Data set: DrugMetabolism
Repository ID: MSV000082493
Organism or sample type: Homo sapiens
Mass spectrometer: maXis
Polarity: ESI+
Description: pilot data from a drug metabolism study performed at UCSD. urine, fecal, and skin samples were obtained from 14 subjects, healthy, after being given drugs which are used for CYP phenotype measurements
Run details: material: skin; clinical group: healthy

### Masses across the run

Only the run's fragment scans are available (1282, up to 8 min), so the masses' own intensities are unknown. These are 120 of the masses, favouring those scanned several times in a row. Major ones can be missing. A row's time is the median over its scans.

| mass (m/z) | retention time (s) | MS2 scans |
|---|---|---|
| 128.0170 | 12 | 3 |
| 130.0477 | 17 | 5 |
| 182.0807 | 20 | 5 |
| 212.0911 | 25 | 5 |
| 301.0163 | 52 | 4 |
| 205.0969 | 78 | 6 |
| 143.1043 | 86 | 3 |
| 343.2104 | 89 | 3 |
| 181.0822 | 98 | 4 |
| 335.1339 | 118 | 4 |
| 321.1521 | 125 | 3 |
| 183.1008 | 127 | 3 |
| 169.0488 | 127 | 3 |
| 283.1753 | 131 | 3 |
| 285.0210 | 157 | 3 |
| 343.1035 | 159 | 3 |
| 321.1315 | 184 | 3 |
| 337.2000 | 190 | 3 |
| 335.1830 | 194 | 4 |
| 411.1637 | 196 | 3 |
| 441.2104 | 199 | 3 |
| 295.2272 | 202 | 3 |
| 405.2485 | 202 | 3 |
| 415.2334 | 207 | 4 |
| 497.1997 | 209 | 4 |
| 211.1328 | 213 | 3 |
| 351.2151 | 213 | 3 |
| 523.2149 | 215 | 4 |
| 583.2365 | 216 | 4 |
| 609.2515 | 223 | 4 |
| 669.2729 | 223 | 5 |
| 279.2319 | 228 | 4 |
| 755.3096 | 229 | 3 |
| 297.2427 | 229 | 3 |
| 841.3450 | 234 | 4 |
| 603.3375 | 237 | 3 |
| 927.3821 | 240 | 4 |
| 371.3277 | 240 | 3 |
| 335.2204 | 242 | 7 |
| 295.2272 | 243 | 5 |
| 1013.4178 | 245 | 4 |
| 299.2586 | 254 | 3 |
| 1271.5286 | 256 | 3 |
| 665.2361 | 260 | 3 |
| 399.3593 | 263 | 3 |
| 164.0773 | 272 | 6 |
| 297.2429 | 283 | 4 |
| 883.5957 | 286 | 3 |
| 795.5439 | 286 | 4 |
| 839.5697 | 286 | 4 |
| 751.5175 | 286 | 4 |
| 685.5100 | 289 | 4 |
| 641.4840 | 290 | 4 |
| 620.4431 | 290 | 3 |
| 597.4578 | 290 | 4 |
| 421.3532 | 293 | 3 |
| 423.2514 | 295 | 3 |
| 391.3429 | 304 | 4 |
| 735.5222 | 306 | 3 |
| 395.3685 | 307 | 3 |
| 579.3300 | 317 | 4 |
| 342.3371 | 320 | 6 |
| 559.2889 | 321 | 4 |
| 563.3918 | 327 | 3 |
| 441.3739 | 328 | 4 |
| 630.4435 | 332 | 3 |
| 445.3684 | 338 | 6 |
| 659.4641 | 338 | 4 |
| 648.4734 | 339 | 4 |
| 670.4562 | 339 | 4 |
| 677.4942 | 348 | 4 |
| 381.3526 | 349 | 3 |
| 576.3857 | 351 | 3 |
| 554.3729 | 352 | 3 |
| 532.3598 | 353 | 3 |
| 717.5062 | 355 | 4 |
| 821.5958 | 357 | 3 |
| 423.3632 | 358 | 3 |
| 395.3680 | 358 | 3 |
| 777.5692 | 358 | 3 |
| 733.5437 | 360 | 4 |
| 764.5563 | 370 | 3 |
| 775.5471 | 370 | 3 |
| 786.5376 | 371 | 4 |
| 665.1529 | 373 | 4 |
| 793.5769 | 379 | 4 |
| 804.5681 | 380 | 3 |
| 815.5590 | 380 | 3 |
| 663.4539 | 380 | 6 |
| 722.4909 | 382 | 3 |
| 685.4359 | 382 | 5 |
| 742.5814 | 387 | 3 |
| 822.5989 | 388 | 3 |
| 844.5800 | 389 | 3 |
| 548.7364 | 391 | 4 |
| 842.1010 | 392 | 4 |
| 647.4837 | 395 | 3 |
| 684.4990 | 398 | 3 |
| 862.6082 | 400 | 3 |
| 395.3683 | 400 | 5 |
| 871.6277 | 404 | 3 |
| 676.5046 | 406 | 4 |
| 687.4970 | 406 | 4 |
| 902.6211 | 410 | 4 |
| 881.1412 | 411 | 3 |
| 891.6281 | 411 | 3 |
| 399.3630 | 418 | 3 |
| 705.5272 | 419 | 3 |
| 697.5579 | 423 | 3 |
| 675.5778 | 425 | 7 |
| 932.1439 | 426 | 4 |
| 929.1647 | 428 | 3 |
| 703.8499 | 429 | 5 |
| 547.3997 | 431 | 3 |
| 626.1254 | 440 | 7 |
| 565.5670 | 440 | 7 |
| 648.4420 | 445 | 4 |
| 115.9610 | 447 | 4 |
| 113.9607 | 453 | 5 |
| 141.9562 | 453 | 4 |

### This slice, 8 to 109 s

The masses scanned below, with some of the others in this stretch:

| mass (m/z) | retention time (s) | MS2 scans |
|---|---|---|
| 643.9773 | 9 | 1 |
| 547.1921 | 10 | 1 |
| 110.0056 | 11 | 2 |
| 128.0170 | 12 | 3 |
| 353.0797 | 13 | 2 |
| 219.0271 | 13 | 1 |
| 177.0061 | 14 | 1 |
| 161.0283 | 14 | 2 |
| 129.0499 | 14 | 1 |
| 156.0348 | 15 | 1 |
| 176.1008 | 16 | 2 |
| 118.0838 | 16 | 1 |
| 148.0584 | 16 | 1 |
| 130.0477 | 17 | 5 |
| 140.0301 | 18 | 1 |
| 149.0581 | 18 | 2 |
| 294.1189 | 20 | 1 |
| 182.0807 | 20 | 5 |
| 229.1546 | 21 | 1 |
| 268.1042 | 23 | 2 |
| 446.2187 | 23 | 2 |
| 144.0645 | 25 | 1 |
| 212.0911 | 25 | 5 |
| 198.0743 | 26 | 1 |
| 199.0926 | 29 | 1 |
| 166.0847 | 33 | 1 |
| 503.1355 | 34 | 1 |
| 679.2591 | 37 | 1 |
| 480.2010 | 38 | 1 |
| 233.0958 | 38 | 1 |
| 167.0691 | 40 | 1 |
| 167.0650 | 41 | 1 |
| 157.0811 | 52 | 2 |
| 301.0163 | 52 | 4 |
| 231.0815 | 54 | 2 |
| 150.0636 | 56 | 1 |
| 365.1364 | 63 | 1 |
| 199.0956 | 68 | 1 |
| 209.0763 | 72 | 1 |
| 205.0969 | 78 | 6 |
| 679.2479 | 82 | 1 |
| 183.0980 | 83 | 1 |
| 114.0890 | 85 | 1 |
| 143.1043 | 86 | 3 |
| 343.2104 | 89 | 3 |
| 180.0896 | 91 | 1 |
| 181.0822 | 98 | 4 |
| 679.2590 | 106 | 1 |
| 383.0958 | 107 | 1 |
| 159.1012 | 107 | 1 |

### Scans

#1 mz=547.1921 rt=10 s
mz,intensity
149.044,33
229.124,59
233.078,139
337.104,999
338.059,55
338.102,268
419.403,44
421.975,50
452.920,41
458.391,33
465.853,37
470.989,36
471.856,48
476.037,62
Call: Candidate ion formulas, none certain: C26H31N2O11+, score 0.09. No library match.

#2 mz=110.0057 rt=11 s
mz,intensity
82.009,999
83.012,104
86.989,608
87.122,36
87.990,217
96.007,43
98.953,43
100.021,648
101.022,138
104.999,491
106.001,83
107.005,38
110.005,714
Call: Composition C5H4NS+; not identified further. This ion alone may not settle the call. Some main peaks are unassigned, so the spectrum may be mixed.

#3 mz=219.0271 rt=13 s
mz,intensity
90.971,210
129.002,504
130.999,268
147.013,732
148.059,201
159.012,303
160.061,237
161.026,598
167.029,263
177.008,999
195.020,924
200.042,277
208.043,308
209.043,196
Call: Formula: undetermined. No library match.

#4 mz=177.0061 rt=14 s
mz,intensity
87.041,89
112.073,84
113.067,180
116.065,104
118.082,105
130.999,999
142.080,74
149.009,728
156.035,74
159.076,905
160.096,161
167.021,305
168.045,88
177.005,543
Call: Neutral losses: CO to 149.009, CH2O2 to 130.999. Formula: undetermined. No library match.

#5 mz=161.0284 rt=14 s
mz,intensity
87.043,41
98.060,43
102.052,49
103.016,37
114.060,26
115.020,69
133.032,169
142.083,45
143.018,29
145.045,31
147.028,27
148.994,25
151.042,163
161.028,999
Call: Neutral losses: H2O to 143.018. Formula: undetermined. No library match.

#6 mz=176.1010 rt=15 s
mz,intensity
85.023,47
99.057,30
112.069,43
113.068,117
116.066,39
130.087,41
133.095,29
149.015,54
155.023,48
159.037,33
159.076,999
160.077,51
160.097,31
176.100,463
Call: Tentatively Citrulline, NC(=O)NCCCC(N)C(=O)O (C6H13N3O3, [M+H]+). Likely class: Carboxylic acids and derivatives. This scan alone may not settle the call.
Annotated peaks: 159.076 C6H11N2O3+
Structure candidates for C6H13N3O3 [M+H]+, most likely first: Citrulline, NC(=O)NCCCC(N)C(=O)O (67%); other (33%)

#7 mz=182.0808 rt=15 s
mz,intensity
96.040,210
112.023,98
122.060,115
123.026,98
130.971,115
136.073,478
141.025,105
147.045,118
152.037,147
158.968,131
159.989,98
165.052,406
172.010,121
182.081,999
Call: Tentative composition C9H12NO3+.

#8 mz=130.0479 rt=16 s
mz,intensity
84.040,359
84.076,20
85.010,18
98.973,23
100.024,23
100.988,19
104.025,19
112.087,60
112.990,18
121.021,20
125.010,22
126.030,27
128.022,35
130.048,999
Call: Composition C3H9NNaO3+; not identified further. This scan alone may not settle the call.

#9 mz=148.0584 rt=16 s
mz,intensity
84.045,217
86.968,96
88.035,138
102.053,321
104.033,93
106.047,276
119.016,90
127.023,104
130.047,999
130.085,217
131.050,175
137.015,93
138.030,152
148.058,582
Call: Tentative composition C3H11NNaO4+. This ion alone may not settle the call.

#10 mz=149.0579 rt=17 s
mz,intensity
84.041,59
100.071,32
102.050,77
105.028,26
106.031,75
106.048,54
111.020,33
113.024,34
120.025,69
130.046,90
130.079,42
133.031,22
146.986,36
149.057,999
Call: Formula: undetermined. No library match.

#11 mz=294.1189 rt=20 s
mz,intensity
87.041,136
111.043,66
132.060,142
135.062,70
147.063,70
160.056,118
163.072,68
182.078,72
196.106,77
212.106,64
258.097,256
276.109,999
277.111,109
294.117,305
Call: Tentative composition C12H16N5O4+. This ion alone may not settle the call.
Annotated peaks: 111.043 C6H7O2+; 163.072 C5H11N2O4+; 196.106 C9H14N3O2+; 258.097 C12H12N5O2+; 276.109 C12H14N5O3+; 294.117 C12H16N5O4+ precursor

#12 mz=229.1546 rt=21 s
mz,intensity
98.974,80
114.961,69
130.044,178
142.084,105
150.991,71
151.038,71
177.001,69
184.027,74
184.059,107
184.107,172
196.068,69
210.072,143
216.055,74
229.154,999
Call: Tentative composition C11H21N2O3+. This spectrum alone may not be enough to confirm it.

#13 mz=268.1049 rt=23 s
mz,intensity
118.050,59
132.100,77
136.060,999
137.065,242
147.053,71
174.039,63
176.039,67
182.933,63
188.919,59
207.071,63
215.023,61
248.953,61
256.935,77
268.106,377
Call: Likely formula C10H13N5O4 ([M+H]+, ion C10H14N5O4+). This scan alone may not settle the call.
Annotated peaks: 118.050 C4H8NO3+; 174.039 C7H4N5O+; 268.106 C10H14N5O4+ precursor

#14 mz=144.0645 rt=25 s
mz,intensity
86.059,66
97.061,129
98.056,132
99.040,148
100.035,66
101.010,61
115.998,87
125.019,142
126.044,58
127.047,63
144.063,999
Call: Tentative composition C4H11NNaO3+. This scan alone may not settle the call.

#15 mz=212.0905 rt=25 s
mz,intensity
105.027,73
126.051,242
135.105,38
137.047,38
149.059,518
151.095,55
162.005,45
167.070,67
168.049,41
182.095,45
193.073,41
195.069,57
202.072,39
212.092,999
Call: Tentative composition C10H14NO4+. This scan alone may not settle the call.
Annotated peaks: 149.059 C9H9O2+; 167.070 C9H11O3+; 212.092 C10H14NO4+ precursor

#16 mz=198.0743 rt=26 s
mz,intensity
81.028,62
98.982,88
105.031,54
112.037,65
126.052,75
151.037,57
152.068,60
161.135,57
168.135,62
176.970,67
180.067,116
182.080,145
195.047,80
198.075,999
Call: Tentative composition C9H12NO4+. This scan alone may not settle the call.

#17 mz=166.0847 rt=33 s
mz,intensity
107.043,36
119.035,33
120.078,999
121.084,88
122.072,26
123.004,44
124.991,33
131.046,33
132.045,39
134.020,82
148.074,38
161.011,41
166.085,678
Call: Tentative composition C9H12NO2+. This scan alone may not settle the call.

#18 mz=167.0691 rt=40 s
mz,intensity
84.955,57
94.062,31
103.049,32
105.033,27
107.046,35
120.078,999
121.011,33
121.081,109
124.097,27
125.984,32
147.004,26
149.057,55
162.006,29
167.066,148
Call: Tentative composition C9H11O3+. Some main peaks are unassigned, so the spectrum may be mixed.

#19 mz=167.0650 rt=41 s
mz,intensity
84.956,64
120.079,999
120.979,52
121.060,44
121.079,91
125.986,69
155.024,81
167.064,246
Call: Candidate ion formulas, none certain: C8H11N2S+, score 0.23. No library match.

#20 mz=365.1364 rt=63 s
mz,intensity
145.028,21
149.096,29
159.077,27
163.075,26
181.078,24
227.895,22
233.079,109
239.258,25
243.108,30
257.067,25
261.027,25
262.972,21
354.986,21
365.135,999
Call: Tentative composition C20H22NaO5+. This ion alone may not settle the call.

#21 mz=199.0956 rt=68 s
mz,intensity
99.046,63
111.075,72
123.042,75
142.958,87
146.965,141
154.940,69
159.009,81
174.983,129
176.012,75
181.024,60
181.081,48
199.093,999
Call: Tentative composition C8H16NaO4+. This ion alone may not settle the call.

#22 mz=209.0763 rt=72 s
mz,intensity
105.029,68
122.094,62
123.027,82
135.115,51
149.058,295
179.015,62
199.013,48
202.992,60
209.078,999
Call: Tentative composition C9H14NaO4+. This scan alone may not settle the call.

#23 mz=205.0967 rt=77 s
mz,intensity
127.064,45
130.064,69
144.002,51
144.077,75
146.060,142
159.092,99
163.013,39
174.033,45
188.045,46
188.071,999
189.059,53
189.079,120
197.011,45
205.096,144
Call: Likely Tryptophan, NC(Cc1c[nH]c2ccccc12)C(=O)O (C11H12N2O2, [M+H]+). Likely class: Indoles and derivatives.
Annotated peaks: 130.064 C9H8N+ indolylmethyl (quinolinium); 146.060 C9H8NO+; 159.092 C10H11N2+ tryptophan immonium; 188.071 C11H10NO2+; 205.096 C11H13N2O2+ precursor
Structure candidates for C11H12N2O2 [M+H]+, most likely first: Tryptophan, NC(Cc1c[nH]c2ccccc12)C(=O)O (87%); other (13%)

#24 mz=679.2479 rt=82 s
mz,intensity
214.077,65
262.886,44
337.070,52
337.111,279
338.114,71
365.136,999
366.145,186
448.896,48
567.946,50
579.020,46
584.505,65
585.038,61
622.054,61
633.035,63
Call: Tentative composition C35H35N8O5S+. This scan alone may not settle the call.
Structure candidates for C35H34N8O5S [M+H]+, most likely first: [C-]#[N+]C(=Cc1cc2c(s1)-c1ccc(N(C)CCOC(=O)NCc3ccc(COc4nc(N)nc5nc[nH]c45)cc3)cc1C2(C)C)C(=O)OC (19%); COC(=O)C(C#N)=Cc1cc2c(s1)-c1ccc(N(C)CCOC(=O)NCc3ccc(COc4nc(N)nc5nc[nH]c45)cc3)cc1C2(C)C (8%); other (73%)

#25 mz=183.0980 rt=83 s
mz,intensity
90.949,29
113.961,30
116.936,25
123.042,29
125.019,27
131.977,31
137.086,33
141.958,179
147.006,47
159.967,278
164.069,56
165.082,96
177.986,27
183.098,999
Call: Likely inorganic or metal-containing ion. This scan alone may not settle the call.

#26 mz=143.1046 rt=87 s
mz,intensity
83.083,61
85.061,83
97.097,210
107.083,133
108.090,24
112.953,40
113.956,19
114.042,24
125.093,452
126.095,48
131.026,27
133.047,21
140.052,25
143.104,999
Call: Tentative composition C6H16NaO2+. This ion alone may not settle the call.
Annotated peaks: 125.093 C6H14NaO+; 143.104 C6H16NaO2+ precursor

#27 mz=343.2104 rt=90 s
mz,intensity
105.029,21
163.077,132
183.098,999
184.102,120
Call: Composition C16H32NaO6+; not identified further. This scan alone may not settle the call.
Annotated peaks: 183.098 C8H16NaO3+

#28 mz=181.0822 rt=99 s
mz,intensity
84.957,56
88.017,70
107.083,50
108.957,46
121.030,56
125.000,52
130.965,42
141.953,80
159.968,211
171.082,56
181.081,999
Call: Likely inorganic or metal-containing ion. This scan alone may not settle the call.

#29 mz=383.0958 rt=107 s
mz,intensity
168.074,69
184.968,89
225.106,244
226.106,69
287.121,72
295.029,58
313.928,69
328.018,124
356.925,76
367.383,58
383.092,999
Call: Tentative composition C15H20NaO10+. This scan alone may not settle the call.

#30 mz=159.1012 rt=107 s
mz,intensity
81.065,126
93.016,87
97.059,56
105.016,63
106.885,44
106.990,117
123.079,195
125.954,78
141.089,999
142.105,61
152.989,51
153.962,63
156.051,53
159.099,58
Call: Composition C8H15O3+; not identified further. This scan alone may not settle the call.

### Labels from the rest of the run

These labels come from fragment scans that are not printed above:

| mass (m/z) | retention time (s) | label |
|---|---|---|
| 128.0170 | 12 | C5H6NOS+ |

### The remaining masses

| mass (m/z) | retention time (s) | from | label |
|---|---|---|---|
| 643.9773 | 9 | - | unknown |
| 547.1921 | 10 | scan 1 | unknown |
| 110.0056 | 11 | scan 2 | probably C5H4NS+ (the spectrum may be mixed) |
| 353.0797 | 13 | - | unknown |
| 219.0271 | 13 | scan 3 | unknown |
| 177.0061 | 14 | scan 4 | unknown |
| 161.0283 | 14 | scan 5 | unknown |
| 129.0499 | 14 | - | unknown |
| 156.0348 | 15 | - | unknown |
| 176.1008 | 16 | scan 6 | tentatively Citrulline, C6H13N3O3 [M+H]+ |
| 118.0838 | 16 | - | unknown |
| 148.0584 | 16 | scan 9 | tentatively C3H11NNaO4+ |
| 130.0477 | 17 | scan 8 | probably C3H9NNaO3+ |
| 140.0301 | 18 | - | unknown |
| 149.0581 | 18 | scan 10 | unknown |
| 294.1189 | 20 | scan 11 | tentatively C12H16N5O4+ |
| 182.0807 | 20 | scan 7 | tentatively C9H12NO3+ |
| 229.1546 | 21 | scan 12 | tentatively C11H21N2O3+ |
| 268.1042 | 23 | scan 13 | probably C10H13N5O4 [M+H]+ |
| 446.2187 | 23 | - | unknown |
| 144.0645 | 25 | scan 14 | tentatively C4H11NNaO3+ |
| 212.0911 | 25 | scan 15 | tentatively C10H14NO4+ |
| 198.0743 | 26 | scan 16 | tentatively C9H12NO4+ |
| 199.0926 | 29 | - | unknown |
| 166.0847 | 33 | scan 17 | tentatively C9H12NO2+ |
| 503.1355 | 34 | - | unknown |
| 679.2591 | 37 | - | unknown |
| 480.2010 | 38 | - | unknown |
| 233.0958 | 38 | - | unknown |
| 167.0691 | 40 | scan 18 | tentatively C9H11O3+ (the spectrum may be mixed) |
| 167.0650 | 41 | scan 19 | unknown |
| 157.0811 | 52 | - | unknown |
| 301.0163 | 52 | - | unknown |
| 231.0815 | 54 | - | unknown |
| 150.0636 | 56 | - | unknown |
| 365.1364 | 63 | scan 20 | tentatively C20H22NaO5+ |
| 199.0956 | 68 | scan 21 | tentatively C8H16NaO4+ |
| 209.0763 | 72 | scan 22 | tentatively C9H14NaO4+ |
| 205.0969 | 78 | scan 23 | likely Tryptophan, C11H12N2O2 [M+H]+ |
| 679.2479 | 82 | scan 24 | tentatively C35H35N8O5S+ |
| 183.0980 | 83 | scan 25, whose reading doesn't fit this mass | unknown |
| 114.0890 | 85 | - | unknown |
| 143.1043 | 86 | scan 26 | tentatively C6H16NaO2+ |
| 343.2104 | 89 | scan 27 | probably C16H32NaO6+ |
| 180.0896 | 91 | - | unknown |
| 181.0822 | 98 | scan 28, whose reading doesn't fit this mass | unknown |
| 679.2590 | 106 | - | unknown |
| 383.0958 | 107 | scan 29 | tentatively C15H20NaO10+ |
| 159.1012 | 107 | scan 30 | probably C8H15O3+ |